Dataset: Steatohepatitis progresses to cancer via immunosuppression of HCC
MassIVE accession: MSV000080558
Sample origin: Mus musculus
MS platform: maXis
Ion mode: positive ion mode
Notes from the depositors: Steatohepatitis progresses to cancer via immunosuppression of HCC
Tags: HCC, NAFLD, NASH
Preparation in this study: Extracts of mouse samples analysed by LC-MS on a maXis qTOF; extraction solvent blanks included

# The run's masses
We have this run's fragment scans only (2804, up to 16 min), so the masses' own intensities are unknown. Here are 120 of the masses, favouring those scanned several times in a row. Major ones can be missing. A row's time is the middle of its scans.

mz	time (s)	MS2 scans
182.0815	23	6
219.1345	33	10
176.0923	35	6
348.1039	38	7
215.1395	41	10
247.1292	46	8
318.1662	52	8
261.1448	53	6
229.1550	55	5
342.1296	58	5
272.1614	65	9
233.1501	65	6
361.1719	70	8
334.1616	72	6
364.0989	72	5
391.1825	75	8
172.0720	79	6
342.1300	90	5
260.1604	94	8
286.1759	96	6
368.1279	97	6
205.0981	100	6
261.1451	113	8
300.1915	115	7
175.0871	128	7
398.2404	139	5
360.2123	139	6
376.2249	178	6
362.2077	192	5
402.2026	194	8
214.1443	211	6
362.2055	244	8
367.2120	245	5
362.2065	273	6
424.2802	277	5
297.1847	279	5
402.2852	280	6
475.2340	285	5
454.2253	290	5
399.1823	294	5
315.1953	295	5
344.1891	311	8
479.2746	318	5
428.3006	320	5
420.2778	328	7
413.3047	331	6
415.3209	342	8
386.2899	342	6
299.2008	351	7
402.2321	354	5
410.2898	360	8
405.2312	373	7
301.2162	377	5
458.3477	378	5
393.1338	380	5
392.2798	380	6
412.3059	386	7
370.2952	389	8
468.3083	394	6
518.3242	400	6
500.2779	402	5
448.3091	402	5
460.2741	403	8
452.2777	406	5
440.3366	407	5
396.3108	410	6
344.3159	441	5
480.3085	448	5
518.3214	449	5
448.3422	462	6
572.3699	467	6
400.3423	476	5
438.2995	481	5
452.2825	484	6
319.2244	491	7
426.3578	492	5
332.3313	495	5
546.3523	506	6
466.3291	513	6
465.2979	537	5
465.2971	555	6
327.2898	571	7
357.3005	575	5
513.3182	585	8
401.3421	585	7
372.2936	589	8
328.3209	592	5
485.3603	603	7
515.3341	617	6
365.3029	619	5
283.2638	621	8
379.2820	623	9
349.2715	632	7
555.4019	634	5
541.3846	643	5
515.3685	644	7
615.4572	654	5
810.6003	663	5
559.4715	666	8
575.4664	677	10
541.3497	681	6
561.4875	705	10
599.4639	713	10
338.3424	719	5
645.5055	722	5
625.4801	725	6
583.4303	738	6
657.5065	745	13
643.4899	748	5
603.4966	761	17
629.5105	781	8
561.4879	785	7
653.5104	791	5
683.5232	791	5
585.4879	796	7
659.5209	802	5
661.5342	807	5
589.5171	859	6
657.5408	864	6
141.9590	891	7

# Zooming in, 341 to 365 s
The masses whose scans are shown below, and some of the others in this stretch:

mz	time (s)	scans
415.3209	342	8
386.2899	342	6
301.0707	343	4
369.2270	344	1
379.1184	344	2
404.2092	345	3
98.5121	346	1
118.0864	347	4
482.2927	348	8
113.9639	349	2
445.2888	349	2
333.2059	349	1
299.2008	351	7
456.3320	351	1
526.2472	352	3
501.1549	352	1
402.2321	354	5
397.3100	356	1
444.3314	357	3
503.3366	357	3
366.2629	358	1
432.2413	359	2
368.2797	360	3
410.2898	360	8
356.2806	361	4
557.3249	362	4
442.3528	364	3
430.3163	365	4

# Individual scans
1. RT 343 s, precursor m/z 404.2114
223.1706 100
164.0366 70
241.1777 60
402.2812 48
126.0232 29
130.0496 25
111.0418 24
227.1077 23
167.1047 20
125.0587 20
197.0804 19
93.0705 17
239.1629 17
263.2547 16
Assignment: Best ion formula, uncertain: C19H34NO6S+. This scan alone may not settle the call.

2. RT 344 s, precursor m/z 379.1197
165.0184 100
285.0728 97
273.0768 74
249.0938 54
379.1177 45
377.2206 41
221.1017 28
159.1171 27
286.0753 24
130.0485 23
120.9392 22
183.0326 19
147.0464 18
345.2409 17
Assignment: By mass alone: 159.1171 C12H15+. No confident formula. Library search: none.

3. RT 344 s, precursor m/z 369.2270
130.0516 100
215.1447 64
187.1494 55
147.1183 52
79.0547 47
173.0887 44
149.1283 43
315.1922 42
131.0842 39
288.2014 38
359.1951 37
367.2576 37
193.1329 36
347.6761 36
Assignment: By mass alone: 149.1283 C6H17N2O2+, 79.0547 C6H7+. No confident formula. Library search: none.

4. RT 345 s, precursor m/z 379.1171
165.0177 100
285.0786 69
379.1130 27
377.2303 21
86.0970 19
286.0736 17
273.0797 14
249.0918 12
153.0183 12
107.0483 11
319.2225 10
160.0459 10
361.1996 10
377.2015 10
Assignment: By mass alone: 86.0970 C5H12N+. No confident formula. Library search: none.

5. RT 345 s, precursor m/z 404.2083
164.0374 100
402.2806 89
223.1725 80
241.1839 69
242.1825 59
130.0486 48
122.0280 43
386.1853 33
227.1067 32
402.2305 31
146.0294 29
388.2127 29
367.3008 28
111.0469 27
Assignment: Best ion formula, uncertain: C19H34NO6S+. This scan alone may not settle the call.

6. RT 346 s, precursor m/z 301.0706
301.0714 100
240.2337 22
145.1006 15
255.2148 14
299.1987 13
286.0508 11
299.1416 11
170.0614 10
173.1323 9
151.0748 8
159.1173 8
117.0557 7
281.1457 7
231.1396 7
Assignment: No confident formula. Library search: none.

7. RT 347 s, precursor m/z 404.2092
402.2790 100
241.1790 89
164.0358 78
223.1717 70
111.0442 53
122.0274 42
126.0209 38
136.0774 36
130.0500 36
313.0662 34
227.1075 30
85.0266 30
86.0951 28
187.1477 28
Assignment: Best ion formula, uncertain: C19H34NO6S+. This scan alone may not settle the call.

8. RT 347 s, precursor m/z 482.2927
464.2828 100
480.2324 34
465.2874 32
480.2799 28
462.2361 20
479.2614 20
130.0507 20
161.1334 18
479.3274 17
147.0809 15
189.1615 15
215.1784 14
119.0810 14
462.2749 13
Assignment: Mass differences fit H2O to 464.2828. By mass alone: 161.1334 C12H17+, 130.0507 C5H8NO3+, 119.0810 C4H11N2O2+. No confident formula. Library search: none.

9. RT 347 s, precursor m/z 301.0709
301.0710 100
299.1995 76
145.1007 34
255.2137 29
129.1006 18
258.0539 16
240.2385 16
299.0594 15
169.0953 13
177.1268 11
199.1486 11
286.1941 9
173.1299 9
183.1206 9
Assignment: No confident formula. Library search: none.

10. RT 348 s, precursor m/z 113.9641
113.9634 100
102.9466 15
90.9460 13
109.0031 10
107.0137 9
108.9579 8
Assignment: Likely inorganic or metal-containing ion.

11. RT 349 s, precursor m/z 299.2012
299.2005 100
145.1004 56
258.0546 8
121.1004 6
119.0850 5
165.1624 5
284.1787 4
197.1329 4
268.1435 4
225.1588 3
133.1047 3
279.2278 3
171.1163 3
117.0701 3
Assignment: Best ion formula, uncertain: C20H27O2+.
Annotated peaks: 299.2005 = precursor; 197.1329 = C15H17+ (C5H10O2 lost); 171.1163 = C13H15+ (C7H12O2 lost); 145.1004 = C11H13+ (C9H14O2 lost); 121.1004 = C9H13+ (C11H14O2 lost); 119.0850 = C9H11+ (C11H16O2 lost); 117.0701 = C9H9+ (C11H18O2 lost)

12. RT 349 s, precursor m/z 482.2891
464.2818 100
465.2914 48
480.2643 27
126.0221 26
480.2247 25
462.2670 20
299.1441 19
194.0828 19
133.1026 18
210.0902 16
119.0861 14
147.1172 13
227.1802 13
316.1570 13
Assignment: By mass alone: 147.1172 C11H15+, 119.0861 C9H11+. No confident formula. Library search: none.

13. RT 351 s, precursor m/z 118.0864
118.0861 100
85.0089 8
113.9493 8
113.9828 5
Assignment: Ion formula C5H12NO2+; adduct and structure open.

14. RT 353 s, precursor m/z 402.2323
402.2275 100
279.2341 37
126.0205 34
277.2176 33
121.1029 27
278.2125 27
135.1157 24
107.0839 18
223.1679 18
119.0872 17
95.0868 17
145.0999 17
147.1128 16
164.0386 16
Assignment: By mass alone: 147.1128 C6H15N2O2+. No confident formula. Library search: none.

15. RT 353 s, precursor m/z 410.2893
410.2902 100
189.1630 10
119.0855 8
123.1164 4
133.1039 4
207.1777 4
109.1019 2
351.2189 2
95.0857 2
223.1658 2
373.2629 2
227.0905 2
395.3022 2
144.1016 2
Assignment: Best ion formula, uncertain: C23H40NO5+.

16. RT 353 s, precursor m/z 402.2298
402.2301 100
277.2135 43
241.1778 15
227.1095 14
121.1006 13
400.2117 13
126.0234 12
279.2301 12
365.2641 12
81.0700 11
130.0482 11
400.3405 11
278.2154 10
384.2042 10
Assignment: Best ion formula, uncertain: C20H36NO5S+. This scan alone may not settle the call.

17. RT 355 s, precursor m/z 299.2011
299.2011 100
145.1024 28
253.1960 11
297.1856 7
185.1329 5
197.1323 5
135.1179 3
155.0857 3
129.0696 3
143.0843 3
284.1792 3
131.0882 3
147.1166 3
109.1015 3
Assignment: Ion formula C20H27O2+; adduct and structure open.

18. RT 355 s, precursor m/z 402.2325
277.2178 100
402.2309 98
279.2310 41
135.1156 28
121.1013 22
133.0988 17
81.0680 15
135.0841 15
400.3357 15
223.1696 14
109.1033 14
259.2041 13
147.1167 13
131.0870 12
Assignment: Best ion formula, uncertain: C20H36NO5S+. This scan alone may not settle the call.
Annotated peaks: 402.2309 = precursor; 279.2310 = C18H31O2+ (C2H5NO3S lost); 277.2178 = C18H29O2+ (C2H7NO3S lost); 223.1696 = C14H23O2+ (C6H13NO3S lost); 147.1167 = C11H15+; 135.0841 = C6H15OS+; 121.1013 = C9H13+

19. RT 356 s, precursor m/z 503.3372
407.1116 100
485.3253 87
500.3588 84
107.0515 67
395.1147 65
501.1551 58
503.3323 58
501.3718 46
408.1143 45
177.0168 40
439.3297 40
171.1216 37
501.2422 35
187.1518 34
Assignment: No confident formula. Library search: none.

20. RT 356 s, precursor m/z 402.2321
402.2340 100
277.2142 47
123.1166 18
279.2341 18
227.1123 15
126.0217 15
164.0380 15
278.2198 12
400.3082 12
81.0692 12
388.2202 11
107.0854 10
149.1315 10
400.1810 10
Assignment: By mass alone: 123.1166 C9H15+, 107.0854 C8H11+, 81.0692 C6H9+. No confident formula. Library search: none.

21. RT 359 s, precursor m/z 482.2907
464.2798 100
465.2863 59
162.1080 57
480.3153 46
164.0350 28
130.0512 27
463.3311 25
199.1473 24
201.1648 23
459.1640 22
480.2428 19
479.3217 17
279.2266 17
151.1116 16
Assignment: Mass differences fit H2O to 464.2798. No confident formula. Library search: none.

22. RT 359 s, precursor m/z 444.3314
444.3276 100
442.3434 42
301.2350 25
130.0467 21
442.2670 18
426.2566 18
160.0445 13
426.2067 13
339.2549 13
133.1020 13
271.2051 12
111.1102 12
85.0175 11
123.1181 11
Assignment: By mass alone: 133.1020 C10H13+. No confident formula. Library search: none.

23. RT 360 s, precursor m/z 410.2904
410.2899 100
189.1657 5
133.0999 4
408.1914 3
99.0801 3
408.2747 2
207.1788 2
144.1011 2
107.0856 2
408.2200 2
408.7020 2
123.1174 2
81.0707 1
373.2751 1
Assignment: Best ion formula, uncertain: C23H40NO5+.

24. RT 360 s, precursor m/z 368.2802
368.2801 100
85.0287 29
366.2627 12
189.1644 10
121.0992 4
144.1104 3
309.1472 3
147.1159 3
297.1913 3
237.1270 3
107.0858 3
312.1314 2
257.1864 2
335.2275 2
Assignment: Best ion formula, uncertain: C21H38NO4+. Class: Fatty Acyls.
Annotated peaks: 368.2801 = precursor; 189.1644 = C14H21+ (C7H17NO4 lost); 107.0858 = C8H11+; 85.0287 = C4H5O2+

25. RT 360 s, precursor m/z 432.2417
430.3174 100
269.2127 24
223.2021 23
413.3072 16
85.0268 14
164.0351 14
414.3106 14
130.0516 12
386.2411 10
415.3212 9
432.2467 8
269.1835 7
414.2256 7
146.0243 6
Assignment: Best ion formula, uncertain: C21H38NO6S+. This scan alone may not settle the call. Some main peaks are unassigned, so the spectrum may be mixed.

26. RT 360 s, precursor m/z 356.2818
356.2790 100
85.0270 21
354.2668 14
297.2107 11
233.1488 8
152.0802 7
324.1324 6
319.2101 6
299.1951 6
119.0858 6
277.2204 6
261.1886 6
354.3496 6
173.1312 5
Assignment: By mass alone: 119.0858 C9H11+. No confident formula. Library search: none.

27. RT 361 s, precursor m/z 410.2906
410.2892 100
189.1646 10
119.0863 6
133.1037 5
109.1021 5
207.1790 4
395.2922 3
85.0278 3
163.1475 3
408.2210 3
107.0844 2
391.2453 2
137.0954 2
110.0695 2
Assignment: Best ion formula, uncertain: C23H40NO5+.

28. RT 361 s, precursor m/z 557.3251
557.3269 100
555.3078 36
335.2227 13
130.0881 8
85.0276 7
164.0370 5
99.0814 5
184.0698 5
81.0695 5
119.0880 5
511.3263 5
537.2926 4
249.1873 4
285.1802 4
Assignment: By mass alone: 81.0695 C6H9+. No confident formula. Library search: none.

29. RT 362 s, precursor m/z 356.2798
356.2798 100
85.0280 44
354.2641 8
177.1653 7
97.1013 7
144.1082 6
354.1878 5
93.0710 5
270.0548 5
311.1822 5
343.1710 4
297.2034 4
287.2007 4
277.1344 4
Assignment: Ion formula C20H38NO4+; adduct and structure open. Class: Fatty Acyls.
Annotated peaks: 356.2798 = precursor; 97.1013 = C7H13+; 85.0280 = C4H5O2+

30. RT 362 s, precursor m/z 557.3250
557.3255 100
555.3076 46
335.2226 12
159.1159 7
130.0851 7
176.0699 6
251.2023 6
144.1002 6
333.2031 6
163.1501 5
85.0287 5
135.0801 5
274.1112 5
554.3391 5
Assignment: By mass alone: 85.0287 C4H5O2+. No confident formula. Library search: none.

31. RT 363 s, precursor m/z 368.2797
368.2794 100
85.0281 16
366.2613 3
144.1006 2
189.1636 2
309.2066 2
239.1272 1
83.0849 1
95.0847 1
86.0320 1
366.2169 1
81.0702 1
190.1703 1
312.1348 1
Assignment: Fragments are those of a acylcarnitine. Mass fits CAR 14:2, C21H37NO4, as [M+H]+.
Annotated peaks: 368.2794 = precursor; 309.2066 = C18H29O4+ (C3H9N lost); 239.1272 = C13H19O4+ (C8H19N lost); 189.1636 = C14H21+ (C7H17NO4 lost); 95.0847 = C7H11+; 85.0281 = C4H5O2+; 83.0849 = C6H11+; 81.0702 = C6H9+

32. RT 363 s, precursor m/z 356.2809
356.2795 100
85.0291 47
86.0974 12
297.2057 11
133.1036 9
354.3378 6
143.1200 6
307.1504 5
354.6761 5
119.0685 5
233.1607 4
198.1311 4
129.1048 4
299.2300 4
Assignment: Ion C20H38NO4+, likely [M+H]+ of C20H37NO4; structure open. Class: Fatty Acyls. This scan alone may not settle the call.
Annotated peaks: 356.2795 = precursor; 297.2057 = C17H29O4+ (C3H9N lost); 86.0974 = C5H12N+; 85.0291 = C4H5O2+

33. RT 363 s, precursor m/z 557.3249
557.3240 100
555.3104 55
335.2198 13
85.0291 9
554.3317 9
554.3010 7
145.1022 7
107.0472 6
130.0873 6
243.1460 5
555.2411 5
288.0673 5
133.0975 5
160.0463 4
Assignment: By mass alone: 133.0975 C5H13N2O2+, 85.0291 C4H5O2+. No confident formula. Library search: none.

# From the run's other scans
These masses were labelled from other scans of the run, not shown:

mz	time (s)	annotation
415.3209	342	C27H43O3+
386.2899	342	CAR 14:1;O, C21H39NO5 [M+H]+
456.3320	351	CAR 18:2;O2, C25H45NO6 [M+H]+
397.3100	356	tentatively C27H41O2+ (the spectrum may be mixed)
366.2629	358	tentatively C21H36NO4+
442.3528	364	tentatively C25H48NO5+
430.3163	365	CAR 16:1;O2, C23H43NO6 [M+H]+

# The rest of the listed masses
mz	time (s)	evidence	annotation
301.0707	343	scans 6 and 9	unassigned
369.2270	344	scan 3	unassigned
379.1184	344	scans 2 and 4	unassigned
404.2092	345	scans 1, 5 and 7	tentatively C19H34NO6S+
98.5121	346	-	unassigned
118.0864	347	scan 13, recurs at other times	probably C5H12NO2+ (perhaps background, or a peak's tail)
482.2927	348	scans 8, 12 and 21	unassigned
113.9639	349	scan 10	probably an inorganic or metal-containing ion
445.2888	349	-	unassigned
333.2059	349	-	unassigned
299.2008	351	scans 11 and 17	tentatively C20H27O2+
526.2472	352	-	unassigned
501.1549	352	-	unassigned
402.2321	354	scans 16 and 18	tentatively C20H36NO5S+
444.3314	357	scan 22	unassigned
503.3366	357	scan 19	unassigned
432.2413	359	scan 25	tentatively C21H38NO6S+ (the spectrum may be mixed)
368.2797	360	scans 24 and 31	CAR 14:2, C21H37NO4 [M+H]+
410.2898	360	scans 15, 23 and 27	tentatively C23H40NO5+
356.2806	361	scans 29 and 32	probably C20H37NO4 [M+H]+
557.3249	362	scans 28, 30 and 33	unassigned